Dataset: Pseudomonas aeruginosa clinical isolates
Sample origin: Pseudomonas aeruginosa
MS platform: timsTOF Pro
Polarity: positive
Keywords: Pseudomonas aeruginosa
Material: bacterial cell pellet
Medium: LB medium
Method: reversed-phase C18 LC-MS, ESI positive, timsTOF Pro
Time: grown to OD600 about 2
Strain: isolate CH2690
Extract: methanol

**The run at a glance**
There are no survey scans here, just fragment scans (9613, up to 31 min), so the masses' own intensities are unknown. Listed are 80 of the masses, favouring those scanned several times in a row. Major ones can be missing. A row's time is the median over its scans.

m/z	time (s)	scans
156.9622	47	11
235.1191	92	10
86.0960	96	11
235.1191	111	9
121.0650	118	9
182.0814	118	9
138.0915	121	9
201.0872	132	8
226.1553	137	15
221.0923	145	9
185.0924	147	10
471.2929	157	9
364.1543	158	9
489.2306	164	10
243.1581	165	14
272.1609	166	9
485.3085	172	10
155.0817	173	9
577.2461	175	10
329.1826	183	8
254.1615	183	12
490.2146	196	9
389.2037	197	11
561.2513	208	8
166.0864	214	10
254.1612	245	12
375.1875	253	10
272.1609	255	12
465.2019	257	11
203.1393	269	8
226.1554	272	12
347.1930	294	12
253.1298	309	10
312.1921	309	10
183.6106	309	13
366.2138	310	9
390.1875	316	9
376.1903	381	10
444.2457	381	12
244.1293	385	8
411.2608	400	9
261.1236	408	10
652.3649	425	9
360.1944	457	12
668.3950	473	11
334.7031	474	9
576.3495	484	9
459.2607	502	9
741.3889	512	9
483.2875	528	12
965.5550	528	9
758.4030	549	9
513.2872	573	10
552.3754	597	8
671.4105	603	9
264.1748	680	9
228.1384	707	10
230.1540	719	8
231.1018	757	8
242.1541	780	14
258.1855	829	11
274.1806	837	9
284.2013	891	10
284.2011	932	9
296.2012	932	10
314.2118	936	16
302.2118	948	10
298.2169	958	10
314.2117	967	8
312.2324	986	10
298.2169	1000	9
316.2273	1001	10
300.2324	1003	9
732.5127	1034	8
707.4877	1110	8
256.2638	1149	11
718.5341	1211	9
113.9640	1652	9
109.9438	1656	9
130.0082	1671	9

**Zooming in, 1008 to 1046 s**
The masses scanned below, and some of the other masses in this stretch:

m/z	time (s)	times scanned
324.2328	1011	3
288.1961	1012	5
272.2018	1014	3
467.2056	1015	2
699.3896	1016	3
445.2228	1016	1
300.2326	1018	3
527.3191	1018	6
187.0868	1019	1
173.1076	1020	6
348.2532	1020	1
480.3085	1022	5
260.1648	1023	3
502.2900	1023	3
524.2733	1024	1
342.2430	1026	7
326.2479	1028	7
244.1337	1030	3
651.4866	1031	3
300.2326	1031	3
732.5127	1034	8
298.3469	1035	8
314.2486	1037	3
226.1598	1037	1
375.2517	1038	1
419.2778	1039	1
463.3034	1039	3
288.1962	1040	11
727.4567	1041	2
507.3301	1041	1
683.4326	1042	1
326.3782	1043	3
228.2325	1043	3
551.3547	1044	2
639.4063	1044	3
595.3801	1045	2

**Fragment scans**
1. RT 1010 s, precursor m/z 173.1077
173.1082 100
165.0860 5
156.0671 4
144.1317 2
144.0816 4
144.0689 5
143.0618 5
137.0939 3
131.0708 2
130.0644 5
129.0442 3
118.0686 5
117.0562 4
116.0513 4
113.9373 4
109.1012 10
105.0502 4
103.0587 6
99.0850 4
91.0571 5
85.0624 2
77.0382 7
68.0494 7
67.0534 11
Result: Composition C11H13N2+; not identified further.

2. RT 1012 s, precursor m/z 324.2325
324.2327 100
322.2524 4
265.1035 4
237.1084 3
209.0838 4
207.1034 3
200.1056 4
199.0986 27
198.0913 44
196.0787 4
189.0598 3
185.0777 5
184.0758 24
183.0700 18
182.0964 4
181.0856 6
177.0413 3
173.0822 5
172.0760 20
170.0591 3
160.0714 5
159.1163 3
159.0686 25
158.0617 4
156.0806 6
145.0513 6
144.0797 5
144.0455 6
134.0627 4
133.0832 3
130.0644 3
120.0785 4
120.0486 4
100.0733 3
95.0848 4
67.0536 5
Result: Formula candidates: C22H30NO+, score 0.91. Top candidate: [M+H]+ of C22H29NO. If C22H30NO+: peaks explained: 198.0913 C13H12NO+, 184.0758 C12H10NO+, 182.0964 C13H12N+, 172.0760 C11H10NO+, 159.1163 C12H15+, 156.0806 C11H10N+, 130.0644 C9H8N+, 95.0848 C7H11+, 67.0536 C5H7+.

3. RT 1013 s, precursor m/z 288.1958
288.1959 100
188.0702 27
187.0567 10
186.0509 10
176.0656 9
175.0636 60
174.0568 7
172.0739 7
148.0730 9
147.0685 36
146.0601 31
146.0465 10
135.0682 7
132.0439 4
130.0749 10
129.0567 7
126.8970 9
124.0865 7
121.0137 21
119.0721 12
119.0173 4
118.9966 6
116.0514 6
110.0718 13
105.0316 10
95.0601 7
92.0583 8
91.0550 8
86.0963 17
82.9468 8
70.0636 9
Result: Composition C18H26NO2+; not identified further. Confidence 0.99. Likely class: Quinolines and derivatives.
Fragment ions: m/z 86.0963 C5H12N+; m/z 91.0550 C7H7+; m/z 129.0567 C9H7N+•; m/z 132.0439 C8H6NO+; m/z 135.0682 C8H9NO+•; m/z 146.0601 C9H8NO+; m/z 147.0685 C9H9NO+•; m/z 175.0636 C10H9NO2+•; m/z 188.0702 C11H10NO2+; m/z 288.1959 precursor

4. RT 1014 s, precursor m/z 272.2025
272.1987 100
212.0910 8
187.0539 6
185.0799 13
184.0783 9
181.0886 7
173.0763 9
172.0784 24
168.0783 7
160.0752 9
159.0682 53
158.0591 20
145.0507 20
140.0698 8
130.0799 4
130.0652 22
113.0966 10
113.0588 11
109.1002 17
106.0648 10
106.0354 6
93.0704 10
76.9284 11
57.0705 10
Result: Low-mass fragments fit 130.0652 C9H8N+, 113.0966 C7H13O+, 106.0648 C7H8N+, 93.0704 C7H9+, 57.0705 C4H9+. Often a marker: 130.0652 (indole methylene); isomers are possible.

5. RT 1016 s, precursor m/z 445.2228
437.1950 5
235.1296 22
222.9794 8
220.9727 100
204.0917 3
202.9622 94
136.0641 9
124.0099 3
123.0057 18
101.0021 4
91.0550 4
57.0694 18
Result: Likely Docusate, CCCCC(CC)COC(=O)CC(C(=O)OCC(CC)CCCC)S(=O)(=O)O (C20H38O7S, [M+Na]+). Confidence 0.88.
Structure candidates for C20H38O7S [M+Na]+, most likely first: Docusate, CCCCC(CC)COC(=O)CC(C(=O)OCC(CC)CCCC)S(=O)(=O)O (0.88); none of these (0.12)
Fragment ions: m/z 57.0694 C4H9+ (*CCCC); m/z 123.0057 C4H4NaO3+; m/z 202.9622 C4H4NaO6S+; m/z 220.9727 C4H6NaO7S+

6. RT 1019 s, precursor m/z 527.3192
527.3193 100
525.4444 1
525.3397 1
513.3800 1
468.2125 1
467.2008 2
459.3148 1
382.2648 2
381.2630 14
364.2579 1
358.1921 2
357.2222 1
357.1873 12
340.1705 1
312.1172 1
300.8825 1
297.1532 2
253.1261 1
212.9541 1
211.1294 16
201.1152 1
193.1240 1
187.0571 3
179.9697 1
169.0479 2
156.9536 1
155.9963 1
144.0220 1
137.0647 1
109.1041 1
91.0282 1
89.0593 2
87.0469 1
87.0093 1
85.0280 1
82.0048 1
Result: Ion formula probably C26H48NaO9+. This scan alone may not settle the call. Confidence 0.83.
Fragment ions: m/z 85.0280 C4H5O2+; m/z 89.0593 C4H9O2+; m/z 169.0479 C6H10NaO4+; m/z 187.0571 C6H12NaO5+; m/z 357.1873 C16H30NaO7+; m/z 527.3193 precursor

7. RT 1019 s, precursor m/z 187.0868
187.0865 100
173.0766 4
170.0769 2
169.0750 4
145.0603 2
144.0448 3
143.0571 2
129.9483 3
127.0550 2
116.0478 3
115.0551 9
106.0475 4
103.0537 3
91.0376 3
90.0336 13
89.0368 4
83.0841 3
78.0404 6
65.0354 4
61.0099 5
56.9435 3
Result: Likely formula C11H10N2O ([M+H]+, ion C11H11N2O+).

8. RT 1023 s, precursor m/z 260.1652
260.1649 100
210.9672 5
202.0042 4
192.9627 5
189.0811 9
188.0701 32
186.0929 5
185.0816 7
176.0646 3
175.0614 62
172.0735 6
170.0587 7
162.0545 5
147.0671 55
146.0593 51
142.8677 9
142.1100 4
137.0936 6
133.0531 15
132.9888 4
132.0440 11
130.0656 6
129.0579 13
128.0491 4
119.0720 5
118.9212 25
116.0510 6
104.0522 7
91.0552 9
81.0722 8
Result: Composition C16H22NO2+; not identified further. This scan alone may not settle the call. Confidence 0.98.
Fragment ions: m/z 91.0552 C7H7+; m/z 128.0491 C9H6N+; m/z 129.0579 C9H7N+•; m/z 130.0656 C9H8N+; m/z 132.0440 C8H6NO+; m/z 133.0531 C8H7NO+•; m/z 146.0593 C9H8NO+; m/z 147.0671 C9H9NO+•; m/z 162.0545 C9H8NO2+ loss of C7H14; m/z 188.0701 C11H10NO2+ loss of C5H12; m/z 260.1649 precursor

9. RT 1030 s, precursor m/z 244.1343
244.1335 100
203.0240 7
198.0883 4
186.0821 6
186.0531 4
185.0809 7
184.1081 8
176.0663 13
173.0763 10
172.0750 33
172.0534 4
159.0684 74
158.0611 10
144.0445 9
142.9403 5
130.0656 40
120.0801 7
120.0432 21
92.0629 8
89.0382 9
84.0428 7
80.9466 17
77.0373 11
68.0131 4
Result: Likely formula C15H17NO2 ([M+H]+, ion C15H18NO2+). This scan alone may not settle the call. Confidence 0.82.
Fragment ions: m/z 68.0131 C3H2NO+; m/z 89.0382 C7H5+; m/z 92.0629 C7H8+•; m/z 120.0801 C8H10N+; m/z 130.0656 C9H8N+; m/z 144.0445 C9H6NO+; m/z 158.0611 C10H8NO+ loss of C5H10O; m/z 159.0684 C10H9NO+•; m/z 172.0750 C11H10NO+ loss of C4H8O; m/z 244.1335 precursor

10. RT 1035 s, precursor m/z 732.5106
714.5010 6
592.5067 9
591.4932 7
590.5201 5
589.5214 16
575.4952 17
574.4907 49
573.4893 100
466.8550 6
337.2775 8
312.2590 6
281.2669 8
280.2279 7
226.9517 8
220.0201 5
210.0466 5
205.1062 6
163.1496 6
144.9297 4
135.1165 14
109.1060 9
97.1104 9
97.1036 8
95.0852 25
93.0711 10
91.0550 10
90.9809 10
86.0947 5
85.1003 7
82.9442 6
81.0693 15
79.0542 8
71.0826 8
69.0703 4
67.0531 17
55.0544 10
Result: Low-mass fragments fit 135.1165 C10H15+, 95.0852 C7H11+, 81.0693 C6H9+, 79.0542 C6H7+, 55.0544 C4H7+.

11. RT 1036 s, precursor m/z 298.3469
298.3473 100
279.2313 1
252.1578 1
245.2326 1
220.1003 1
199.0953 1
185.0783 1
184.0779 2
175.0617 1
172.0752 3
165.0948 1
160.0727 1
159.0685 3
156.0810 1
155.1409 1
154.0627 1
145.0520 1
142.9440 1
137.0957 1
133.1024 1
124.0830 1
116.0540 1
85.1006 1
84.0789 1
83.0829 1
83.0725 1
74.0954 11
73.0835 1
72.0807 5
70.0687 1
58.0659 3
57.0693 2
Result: Composition C20H44N+; not identified further.

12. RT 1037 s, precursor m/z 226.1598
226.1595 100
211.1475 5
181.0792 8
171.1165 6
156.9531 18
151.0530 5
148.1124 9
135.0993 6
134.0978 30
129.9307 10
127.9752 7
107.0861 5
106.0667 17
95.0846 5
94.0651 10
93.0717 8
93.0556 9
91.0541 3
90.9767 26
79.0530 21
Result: Composition C16H20N+; not identified further. This scan alone may not settle the call.

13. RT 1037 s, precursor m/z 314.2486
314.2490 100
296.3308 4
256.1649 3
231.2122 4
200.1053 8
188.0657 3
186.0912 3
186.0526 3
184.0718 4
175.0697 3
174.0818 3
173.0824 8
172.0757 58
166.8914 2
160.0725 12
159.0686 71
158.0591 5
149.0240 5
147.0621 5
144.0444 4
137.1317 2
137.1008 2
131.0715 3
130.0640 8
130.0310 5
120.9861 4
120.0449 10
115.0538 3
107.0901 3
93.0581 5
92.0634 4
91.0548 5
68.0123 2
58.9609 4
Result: Likely formula C21H31NO ([M+H]+, ion C21H32NO+). This scan alone may not settle the call. Confidence 0.86.
Structure candidates for C21H31NO [M+H]+, most likely first: 2-Dodecyl-1H-quinolin-4-one, CCCCCCCCCCCCc1cc(=O)c2ccccc2[nH]1 (0.26); 6-dodecylquinolin-8-ol, CCCCCCCCCCCCc1cc(O)c2ncccc2c1 (0.03); none of these (0.71)
Fragment ions: m/z 91.0548 C7H7+; m/z 120.0449 C7H6NO+; m/z 144.0444 C9H6NO+; m/z 159.0686 C10H9NO+•; m/z 172.0757 C11H10NO+; m/z 186.0912 C12H12NO+; m/z 314.2490 precursor

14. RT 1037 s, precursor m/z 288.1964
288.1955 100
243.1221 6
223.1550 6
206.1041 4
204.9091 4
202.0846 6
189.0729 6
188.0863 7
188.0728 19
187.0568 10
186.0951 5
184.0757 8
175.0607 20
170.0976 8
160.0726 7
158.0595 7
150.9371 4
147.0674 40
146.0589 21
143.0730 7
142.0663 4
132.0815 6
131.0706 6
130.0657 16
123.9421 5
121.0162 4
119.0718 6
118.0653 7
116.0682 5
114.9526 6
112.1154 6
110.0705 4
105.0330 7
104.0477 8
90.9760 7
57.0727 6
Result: Composition C18H26NO2+; not identified further.

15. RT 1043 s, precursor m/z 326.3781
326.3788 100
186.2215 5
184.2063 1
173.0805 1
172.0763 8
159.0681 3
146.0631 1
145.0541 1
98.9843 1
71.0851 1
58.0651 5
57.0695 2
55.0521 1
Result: Composition C22H48N+; not identified further.

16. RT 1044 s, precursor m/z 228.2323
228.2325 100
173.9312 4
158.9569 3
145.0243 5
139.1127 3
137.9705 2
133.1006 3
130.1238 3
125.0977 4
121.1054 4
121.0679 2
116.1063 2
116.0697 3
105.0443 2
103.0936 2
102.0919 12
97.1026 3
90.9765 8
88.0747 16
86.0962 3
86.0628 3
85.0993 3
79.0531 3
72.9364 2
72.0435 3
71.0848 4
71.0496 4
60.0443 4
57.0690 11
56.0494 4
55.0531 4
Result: Composition C14H30NO+; not identified further.

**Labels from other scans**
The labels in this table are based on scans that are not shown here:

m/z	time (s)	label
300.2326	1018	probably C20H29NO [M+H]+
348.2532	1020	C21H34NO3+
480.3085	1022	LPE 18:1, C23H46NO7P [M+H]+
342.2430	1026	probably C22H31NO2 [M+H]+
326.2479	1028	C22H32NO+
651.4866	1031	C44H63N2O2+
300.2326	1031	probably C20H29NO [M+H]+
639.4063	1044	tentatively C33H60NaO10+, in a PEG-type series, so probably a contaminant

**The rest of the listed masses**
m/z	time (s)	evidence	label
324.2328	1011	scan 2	no label
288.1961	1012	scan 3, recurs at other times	C18H26NO2+ (perhaps background, or a peak's tail)
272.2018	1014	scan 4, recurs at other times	no label (perhaps background, or a peak's tail)
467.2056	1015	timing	probably [M+2Na-H]+ of the molecule that gives 445.2228 (likely Docusate), usually a lab contaminant
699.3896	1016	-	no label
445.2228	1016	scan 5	likely Docusate, C20H38O7S [M+Na]+, usually a lab contaminant
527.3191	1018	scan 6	tentatively C26H48NaO9+
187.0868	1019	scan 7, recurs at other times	probably C11H10N2O [M+H]+ (perhaps background, or a peak's tail)
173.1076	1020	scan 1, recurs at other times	probably C11H13N2+ (perhaps background, or a peak's tail)
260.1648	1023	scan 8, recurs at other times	probably C16H22NO2+ (perhaps background, or a peak's tail)
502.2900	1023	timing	probably [M+Na]+ of the molecule that gives 480.3085 (LPE 18:1)
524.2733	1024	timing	probably [M+2Na-H]+ of the molecule that gives 480.3085 (LPE 18:1)
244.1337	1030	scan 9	probably C15H17NO2 [M+H]+
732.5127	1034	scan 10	no label
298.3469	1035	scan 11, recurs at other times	probably C20H44N+ (perhaps background, or a peak's tail)
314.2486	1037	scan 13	probably C21H31NO [M+H]+
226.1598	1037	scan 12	probably C16H20N+
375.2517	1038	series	probably a PEG-type polymer or detergent, in a series with steps of C2H4O
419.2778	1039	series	probably a PEG-type polymer or detergent, in a series with steps of C2H4O
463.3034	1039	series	probably a PEG-type polymer or detergent, in a series with steps of C2H4O
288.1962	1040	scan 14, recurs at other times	probably C18H26NO2+ (perhaps background, or a peak's tail)
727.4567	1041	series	probably a PEG-type polymer or detergent, in a series with steps of C2H4O
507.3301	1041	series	probably a PEG-type polymer or detergent, in a series with steps of C2H4O
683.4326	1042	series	probably a PEG-type polymer or detergent, in a series with steps of C2H4O
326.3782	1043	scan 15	probably C22H48N+
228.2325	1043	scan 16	probably C14H30NO+
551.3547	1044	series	probably a PEG-type polymer or detergent, in a series with steps of C2H4O
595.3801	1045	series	probably a PEG-type polymer or detergent, in a series with steps of C2H4O

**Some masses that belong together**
- At 1016 s, 2 masses probably come from one molecule, likely Docusate (C20H38O7S), usually a lab contaminant: 445.2228 [M+Na]+ and 467.2056 [M+2Na-H]+.
- At 1022 s, 3 masses probably come from one molecule, LPE 18:1 (C23H46NO7P): 480.3085 [M+H]+, 502.2900 [M+Na]+ and 524.2733 [M+2Na-H]+.